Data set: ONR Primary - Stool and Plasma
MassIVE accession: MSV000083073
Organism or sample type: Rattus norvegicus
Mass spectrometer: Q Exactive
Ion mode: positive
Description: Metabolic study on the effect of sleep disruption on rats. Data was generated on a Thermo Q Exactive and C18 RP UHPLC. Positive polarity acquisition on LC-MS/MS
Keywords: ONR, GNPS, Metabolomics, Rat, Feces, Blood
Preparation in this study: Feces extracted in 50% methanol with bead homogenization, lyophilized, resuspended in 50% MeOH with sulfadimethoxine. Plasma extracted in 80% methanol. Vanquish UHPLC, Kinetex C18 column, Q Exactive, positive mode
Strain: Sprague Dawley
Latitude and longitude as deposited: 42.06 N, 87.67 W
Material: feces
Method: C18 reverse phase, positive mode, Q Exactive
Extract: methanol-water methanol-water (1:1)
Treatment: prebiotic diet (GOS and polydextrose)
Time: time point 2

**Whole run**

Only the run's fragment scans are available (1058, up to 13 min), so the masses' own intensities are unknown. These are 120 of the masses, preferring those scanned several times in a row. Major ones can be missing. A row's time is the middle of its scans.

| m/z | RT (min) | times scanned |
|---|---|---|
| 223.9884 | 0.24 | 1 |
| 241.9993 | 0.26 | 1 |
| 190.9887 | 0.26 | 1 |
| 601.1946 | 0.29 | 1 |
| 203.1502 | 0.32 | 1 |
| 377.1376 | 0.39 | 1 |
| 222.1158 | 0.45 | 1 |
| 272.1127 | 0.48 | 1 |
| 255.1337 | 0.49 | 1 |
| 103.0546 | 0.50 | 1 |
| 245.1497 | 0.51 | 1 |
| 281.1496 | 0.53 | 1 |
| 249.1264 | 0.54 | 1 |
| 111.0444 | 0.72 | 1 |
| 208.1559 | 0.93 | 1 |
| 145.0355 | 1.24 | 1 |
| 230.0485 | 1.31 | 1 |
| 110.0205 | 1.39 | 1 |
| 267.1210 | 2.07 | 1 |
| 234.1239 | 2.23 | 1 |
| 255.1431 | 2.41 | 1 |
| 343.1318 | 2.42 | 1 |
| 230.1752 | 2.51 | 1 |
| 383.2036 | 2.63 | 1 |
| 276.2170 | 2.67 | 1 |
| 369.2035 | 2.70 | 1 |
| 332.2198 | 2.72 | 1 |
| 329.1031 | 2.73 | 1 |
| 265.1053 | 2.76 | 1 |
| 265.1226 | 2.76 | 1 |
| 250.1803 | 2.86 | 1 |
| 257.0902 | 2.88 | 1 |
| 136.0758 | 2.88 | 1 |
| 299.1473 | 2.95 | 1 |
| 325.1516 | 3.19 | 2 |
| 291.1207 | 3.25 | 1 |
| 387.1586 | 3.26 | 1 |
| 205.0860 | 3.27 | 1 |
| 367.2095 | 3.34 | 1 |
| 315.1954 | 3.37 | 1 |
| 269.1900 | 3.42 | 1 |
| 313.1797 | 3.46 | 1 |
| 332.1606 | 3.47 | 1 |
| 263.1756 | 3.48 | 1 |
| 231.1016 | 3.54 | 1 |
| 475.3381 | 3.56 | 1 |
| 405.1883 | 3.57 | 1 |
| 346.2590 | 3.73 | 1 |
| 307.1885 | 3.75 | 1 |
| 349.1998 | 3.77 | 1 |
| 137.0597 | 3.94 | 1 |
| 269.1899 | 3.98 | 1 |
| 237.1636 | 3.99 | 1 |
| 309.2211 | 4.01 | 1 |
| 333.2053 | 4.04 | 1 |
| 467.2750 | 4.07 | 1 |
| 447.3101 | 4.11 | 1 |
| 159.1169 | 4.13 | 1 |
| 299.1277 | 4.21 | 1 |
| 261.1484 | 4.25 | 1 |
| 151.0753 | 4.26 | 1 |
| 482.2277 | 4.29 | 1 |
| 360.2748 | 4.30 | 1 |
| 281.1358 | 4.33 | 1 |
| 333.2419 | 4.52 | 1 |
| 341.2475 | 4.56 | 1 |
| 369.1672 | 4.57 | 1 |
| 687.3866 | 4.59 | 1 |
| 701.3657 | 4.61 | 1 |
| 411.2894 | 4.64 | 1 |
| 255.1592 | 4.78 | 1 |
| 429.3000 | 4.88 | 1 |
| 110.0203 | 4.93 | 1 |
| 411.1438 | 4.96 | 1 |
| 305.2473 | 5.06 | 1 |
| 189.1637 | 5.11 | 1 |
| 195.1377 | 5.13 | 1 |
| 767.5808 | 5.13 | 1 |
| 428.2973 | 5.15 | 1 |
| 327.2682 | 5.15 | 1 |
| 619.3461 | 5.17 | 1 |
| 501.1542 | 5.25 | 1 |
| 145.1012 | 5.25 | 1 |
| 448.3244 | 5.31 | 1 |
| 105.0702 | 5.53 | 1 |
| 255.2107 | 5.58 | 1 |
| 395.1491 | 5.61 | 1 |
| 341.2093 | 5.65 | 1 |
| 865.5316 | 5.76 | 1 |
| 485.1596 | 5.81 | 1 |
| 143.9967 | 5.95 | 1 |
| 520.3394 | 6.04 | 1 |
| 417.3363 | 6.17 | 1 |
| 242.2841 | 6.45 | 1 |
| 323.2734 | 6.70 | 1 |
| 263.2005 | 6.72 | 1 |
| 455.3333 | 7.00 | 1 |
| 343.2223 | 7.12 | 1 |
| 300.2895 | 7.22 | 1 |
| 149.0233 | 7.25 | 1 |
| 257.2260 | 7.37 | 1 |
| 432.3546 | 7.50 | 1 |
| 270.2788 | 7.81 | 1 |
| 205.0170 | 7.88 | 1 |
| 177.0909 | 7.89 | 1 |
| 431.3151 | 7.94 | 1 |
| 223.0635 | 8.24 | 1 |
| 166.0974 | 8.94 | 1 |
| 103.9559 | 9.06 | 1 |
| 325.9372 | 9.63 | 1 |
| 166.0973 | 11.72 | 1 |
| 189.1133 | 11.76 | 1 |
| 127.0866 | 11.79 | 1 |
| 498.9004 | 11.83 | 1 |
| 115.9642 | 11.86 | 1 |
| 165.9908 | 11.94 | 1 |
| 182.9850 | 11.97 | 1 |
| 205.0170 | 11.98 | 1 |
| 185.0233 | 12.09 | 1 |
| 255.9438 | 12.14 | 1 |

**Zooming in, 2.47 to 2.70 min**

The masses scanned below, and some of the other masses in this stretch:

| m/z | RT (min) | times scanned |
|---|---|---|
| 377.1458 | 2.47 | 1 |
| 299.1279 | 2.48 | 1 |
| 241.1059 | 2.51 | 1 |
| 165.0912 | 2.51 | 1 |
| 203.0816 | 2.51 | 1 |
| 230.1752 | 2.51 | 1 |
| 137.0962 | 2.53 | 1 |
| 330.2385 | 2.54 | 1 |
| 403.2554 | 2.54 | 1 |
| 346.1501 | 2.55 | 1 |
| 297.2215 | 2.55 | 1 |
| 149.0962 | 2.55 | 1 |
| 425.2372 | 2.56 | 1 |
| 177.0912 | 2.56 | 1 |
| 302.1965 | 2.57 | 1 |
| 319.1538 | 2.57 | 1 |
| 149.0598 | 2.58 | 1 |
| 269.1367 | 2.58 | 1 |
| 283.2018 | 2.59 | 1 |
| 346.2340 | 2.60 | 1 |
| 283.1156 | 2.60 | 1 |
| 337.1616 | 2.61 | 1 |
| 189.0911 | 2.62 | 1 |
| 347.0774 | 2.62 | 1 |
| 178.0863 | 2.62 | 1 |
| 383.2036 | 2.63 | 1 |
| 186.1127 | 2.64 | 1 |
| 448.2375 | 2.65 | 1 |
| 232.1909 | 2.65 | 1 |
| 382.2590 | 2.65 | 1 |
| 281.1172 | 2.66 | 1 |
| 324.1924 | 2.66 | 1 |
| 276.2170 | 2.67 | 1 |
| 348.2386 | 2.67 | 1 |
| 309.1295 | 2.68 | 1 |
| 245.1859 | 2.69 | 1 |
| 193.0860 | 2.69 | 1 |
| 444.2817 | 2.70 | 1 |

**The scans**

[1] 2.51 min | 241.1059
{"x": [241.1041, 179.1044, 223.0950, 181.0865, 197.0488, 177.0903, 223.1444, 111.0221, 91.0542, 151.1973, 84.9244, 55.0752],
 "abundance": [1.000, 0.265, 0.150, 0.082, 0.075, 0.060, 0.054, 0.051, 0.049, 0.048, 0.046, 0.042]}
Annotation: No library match. Formula: undetermined. Mass differences fit H2O to 223.0950, CH2O2 + H2O to 177.0903. By mass alone: 91.0542 C7H7+.

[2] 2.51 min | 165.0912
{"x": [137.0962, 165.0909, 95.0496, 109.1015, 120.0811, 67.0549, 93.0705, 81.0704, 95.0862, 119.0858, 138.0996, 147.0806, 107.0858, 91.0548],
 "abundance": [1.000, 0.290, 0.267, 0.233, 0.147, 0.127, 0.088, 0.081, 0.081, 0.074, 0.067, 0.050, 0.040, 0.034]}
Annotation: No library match. Formula candidates: C10H13O2+, score 0.94. Mass differences fit CO to 137.0962. By mass alone: 137.0962 C9H13O+, 109.1015 C8H13+, 95.0496 C6H7O+, 67.0549 C5H7+.

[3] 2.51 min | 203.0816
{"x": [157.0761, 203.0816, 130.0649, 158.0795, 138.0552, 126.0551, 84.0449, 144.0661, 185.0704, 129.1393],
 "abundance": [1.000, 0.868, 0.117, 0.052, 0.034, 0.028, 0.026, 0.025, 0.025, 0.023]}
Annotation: The ion is C11H11N2O2+. Estimated probability 1.00.

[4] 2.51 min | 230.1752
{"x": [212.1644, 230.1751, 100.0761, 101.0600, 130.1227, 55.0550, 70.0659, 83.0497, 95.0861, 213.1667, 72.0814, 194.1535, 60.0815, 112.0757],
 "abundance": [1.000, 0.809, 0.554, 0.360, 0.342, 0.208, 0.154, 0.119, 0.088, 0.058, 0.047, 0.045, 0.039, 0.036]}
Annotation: Assigned ions: 212.1644 C12H22NO2+, 101.0600 C5H9O2+, 100.0761 C5H10NO+. The ion is C12H24NO3+. Estimated probability 1.00.

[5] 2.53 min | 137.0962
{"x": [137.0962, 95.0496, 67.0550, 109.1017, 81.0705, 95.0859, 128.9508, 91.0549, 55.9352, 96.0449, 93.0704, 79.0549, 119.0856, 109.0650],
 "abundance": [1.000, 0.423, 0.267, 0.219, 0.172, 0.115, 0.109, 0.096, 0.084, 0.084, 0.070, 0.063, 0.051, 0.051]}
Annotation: The ion is C9H13O+. Estimated probability 1.00.

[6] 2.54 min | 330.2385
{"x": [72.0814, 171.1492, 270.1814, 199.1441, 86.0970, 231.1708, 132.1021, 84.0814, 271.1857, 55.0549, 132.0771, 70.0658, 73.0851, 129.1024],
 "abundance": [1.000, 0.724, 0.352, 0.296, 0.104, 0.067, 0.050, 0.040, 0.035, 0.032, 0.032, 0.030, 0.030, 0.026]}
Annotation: Likely formula C16H31N3O4 ([M+H]+, ion C16H32N3O4+). Estimated probability 0.97.
Structure candidates for C16H31N3O4 [M+H]+, most likely first: Val-Val-Leu, CC(C)CC(NC(=O)C(NC(=O)C(N)C(C)C)C(C)C)C(=O)O, p=0.29; Val-Val-Ile, CCC(C)C(NC(=O)C(NC(=O)C(N)C(C)C)C(C)C)C(=O)O, p=0.18; other, p=0.53

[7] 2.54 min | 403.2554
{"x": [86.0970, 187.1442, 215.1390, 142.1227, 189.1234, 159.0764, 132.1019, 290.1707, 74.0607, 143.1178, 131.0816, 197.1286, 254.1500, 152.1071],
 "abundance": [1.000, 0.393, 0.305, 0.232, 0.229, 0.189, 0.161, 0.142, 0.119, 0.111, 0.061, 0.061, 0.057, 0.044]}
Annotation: Fragments: 215.1390 C10H19N2O3+, 187.1442 C9H19N2O2+, 86.0970 C5H12N+. Likely formula C18H34N4O6 ([M+H]+, ion C18H35N4O6+). Estimated probability 0.99.

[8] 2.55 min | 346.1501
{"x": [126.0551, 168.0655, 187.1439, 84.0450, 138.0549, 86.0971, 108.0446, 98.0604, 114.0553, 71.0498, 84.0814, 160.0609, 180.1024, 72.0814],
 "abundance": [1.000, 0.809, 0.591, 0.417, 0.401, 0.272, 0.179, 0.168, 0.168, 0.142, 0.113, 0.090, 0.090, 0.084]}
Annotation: Ion formula probably C15H24NO8+. This ion alone may not settle the call. Estimated probability 0.60.

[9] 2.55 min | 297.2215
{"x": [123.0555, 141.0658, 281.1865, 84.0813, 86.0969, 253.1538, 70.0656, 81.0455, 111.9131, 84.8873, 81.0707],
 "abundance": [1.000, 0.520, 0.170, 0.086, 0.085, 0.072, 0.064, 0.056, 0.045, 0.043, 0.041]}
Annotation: The ion is C21H29O+. This scan alone may not settle the call. Much of the strong signal is not assigned to this ion.

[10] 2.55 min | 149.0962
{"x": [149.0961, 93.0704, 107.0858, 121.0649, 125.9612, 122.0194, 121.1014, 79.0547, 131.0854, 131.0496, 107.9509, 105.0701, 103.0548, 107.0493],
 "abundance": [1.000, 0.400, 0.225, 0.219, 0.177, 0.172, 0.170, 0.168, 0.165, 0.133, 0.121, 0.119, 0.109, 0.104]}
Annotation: The ion is C10H13O+. Estimated probability 0.96.

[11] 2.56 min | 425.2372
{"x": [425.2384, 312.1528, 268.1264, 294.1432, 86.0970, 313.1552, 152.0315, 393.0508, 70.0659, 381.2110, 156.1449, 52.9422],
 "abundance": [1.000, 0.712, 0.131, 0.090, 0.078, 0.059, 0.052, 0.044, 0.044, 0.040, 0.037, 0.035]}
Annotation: Comes out with scan 7, and the two masses fit one molecule, C18H34N4O6, as [M+H]+ there and [M+Na]+ here. The ion is then C18H34N4NaO6+.

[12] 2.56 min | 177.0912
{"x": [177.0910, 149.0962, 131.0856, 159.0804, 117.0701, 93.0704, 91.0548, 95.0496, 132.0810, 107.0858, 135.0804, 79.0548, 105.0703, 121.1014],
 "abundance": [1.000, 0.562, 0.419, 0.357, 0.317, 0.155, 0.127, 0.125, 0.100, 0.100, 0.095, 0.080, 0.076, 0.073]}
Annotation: The ion is C11H13O2+. Estimated probability 1.00.

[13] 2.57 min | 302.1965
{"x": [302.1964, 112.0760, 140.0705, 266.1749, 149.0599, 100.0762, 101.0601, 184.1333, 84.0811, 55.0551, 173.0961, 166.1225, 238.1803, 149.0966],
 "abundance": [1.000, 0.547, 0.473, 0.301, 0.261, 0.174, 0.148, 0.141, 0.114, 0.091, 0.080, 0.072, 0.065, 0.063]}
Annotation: Assigned product ions: 266.1749 C15H24NO3+, 140.0705 C7H10NO2+, 112.0760 C6H10NO+. Likely formula C15H27NO5 ([M+H]+, ion C15H28NO5+). Estimated probability 0.87.

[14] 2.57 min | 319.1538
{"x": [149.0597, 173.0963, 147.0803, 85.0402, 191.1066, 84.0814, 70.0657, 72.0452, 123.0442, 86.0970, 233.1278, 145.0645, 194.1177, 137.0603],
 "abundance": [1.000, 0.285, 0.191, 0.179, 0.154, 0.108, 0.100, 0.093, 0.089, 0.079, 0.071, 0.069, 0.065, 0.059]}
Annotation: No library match. Formula: undetermined. Mass differences fit C6H10O4 to 173.0963. By mass alone: 147.0803 C10H11O+, 123.0442 C7H7O2+, 85.0402 C3H5N2O+, 84.0814 C5H10N+, 70.0657 C4H8N+.

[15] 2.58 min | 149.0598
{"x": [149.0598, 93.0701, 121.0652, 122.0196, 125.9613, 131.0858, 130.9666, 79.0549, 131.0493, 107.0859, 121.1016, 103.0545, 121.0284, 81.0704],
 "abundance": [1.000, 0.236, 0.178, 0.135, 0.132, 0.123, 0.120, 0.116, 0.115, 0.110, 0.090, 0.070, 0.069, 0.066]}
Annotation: The ion is C9H9O2+. Estimated probability 1.00.

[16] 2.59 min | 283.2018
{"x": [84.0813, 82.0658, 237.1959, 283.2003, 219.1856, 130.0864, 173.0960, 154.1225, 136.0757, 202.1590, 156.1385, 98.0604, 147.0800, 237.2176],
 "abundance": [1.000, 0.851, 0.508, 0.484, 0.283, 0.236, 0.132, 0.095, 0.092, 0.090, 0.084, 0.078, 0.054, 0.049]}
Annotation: Fragments: 84.0813 C5H10N+, 82.0658 C5H8N+. The ion is C15H27N2O3+. Estimated probability 0.96.

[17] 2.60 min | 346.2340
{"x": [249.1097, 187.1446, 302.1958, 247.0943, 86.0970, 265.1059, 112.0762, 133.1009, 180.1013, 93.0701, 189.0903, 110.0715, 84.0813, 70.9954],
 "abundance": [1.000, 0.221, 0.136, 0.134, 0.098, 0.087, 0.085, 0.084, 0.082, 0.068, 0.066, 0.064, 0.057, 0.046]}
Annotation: The ion is C16H32N3O5+. This scan alone may not settle the call. Much of the strong signal is not assigned to this ion.

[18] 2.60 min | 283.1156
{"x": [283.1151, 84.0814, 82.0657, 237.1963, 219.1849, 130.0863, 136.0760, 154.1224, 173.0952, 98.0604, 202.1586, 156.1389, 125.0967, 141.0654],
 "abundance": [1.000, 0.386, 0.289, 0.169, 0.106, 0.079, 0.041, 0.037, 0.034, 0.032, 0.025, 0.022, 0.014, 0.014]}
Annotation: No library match. Formula: undetermined. By mass alone: 136.0760 C8H10NO+, 130.0863 C6H12NO2+, 98.0604 C5H8NO+, 84.0814 C5H10N+, 82.0657 C5H8N+.

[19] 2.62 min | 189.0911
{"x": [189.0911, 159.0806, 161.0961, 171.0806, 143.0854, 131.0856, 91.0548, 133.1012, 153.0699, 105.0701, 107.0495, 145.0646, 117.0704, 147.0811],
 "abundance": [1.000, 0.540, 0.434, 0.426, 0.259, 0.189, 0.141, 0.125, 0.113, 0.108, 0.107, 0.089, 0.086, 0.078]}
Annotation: The ion is C12H13O2+. Estimated probability 1.00.

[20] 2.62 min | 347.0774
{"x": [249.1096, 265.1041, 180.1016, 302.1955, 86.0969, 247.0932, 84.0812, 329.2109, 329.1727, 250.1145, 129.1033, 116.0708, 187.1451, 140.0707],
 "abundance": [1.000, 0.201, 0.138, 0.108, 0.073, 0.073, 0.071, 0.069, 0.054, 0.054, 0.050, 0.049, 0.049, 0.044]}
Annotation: Ion formula probably C12H20NaO8S+. Estimated probability 0.56.

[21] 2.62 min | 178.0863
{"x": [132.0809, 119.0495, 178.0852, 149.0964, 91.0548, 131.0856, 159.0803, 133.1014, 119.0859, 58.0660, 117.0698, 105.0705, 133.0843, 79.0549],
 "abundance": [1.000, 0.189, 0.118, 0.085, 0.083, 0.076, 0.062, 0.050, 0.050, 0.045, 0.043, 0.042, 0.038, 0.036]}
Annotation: Likely formula C10H11NO2 ([M+H]+, ion C10H12NO2+). Estimated probability 0.91.
Structure candidates for C10H11NO2 [M+H]+, most likely first: 1,2,3,4-Tetrahydroisoquinoline-3-carboxylic acid, O=C(O)C1Cc2ccccc2CN1, p=0.11; O=C(O)C1NCCc2ccccc21, p=0.03; other, p=0.86

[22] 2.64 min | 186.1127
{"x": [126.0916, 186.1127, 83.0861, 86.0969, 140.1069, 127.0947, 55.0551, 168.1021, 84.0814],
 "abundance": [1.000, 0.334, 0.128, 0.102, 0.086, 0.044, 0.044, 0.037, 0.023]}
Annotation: Likely formula C9H15NO3 ([M+H]+, ion C9H16NO3+). Estimated probability 0.93.

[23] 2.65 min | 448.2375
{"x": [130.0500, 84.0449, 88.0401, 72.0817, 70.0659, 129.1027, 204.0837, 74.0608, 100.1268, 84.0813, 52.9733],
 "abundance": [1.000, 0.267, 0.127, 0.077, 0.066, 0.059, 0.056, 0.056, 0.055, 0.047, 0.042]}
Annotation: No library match. Formula: undetermined. By mass alone: 130.0500 C5H8NO3+, 129.1027 C6H13N2O+, 84.0449 C4H6NO+.

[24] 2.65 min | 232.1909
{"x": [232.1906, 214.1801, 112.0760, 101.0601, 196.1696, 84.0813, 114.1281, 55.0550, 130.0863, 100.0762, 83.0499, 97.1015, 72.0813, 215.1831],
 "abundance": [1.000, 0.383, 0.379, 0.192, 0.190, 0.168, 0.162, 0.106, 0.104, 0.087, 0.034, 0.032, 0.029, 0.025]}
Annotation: Assigned ions: 214.1801 C12H24NO2+, 196.1696 C12H22NO+, 112.0760 C6H10NO+, 101.0601 C5H9O2+. Likely formula C12H25NO3 ([M+H]+, ion C12H26NO3+). Estimated probability 0.99.

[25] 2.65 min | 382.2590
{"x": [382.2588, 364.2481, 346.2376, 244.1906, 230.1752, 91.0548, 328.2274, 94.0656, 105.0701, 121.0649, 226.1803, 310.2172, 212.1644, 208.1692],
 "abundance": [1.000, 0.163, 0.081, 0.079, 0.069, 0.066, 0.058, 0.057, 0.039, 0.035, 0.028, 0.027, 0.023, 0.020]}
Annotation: Peaks explained: 364.2481 C21H34NO4+, 346.2376 C21H32NO3+, 244.1906 C13H26NO3+. Likely formula C21H35NO5 ([M+H]+, ion C21H36NO5+). Estimated probability 0.98.

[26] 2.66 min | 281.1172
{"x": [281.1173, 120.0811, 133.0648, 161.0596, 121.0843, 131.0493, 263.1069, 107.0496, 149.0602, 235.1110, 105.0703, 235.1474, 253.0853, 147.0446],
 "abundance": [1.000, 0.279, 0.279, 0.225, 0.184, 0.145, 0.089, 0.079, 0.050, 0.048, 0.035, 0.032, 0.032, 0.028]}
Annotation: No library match. Formula: undetermined. Mass differences fit H2O to 263.1069, C2H4 to 253.0853, CH2O2 to 235.1110. By mass alone: 120.0811 C8H10N+, 107.0496 C7H7O+, 105.0703 C8H9+.

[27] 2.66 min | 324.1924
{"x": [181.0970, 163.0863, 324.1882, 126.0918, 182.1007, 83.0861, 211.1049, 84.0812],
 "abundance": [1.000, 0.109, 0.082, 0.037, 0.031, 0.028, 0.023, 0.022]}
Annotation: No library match. Formula candidates: C16H26N3O4+, score 0.20.

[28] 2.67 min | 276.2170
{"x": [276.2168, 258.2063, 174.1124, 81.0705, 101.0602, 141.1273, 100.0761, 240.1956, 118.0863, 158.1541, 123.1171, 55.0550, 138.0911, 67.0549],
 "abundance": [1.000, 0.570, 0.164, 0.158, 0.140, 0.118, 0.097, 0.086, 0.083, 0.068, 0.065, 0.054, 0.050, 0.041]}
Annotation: Assigned ions: 258.2063 C14H28NO3+, 174.1124 C8H16NO3+, 101.0602 C5H9O2+, 81.0705 C6H9+. Likely formula C14H29NO4 ([M+H]+, ion C14H30NO4+). Estimated probability 0.96.

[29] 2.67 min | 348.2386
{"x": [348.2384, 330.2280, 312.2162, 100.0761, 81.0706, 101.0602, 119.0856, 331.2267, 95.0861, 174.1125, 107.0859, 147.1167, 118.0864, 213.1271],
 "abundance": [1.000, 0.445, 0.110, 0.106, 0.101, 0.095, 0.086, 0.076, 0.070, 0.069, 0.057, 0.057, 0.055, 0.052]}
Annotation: Ion formula probably C17H34NO6+. This scan alone may not settle the call. Estimated probability 0.78.

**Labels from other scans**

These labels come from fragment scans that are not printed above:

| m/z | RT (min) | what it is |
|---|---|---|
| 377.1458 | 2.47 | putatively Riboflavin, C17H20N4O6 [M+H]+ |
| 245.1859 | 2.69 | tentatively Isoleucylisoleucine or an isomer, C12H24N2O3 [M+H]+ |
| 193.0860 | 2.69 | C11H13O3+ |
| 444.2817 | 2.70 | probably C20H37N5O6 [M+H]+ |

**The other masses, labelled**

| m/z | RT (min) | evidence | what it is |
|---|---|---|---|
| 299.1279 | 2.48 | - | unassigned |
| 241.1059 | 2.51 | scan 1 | unassigned |
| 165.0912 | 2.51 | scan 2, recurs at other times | unassigned (perhaps background, or a peak's tail) |
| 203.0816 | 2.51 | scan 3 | C11H11N2O2+ |
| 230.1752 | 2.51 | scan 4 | C12H24NO3+ |
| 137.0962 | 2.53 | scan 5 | C9H13O+ |
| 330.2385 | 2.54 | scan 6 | probably C16H31N3O4 [M+H]+ |
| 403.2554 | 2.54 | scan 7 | probably C18H34N4O6 [M+H]+ |
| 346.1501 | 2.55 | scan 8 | tentatively C15H24NO8+ |
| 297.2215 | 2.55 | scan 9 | probably C21H29O+ (the spectrum may be mixed) |
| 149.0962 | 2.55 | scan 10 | C10H13O+ |
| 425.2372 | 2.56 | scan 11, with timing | probably [M+Na]+ of the molecule that gives 403.2554 (C18H34N4O6) |
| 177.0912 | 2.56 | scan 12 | C11H13O2+ |
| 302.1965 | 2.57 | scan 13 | probably C15H27NO5 [M+H]+ |
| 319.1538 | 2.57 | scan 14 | unassigned |
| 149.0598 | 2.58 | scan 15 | C9H9O2+ |
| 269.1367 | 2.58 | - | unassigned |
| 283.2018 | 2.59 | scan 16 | C15H27N2O3+ |
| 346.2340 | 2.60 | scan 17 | probably C16H32N3O5+ (the spectrum may be mixed) |
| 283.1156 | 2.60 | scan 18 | unassigned |
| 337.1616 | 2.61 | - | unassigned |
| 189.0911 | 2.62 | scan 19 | C12H13O2+ |
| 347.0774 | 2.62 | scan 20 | tentatively C12H20NaO8S+ |
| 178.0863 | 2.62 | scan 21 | probably C10H11NO2 [M+H]+ |
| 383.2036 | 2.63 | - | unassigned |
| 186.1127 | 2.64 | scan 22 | probably C9H15NO3 [M+H]+ |
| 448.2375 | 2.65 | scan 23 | unassigned |
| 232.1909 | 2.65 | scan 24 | probably C12H25NO3 [M+H]+ |
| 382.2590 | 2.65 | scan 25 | probably C21H35NO5 [M+H]+ |
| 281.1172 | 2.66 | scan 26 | unassigned |
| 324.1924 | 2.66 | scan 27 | unassigned |
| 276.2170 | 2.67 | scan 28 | probably C14H29NO4 [M+H]+ |
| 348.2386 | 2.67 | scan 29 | tentatively C17H34NO6+ |
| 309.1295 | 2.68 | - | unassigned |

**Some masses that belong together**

- At 2.54 min, 2 masses probably come from one molecule, C18H34N4O6: 403.2554 [M+H]+ and 425.2372 [M+Na]+.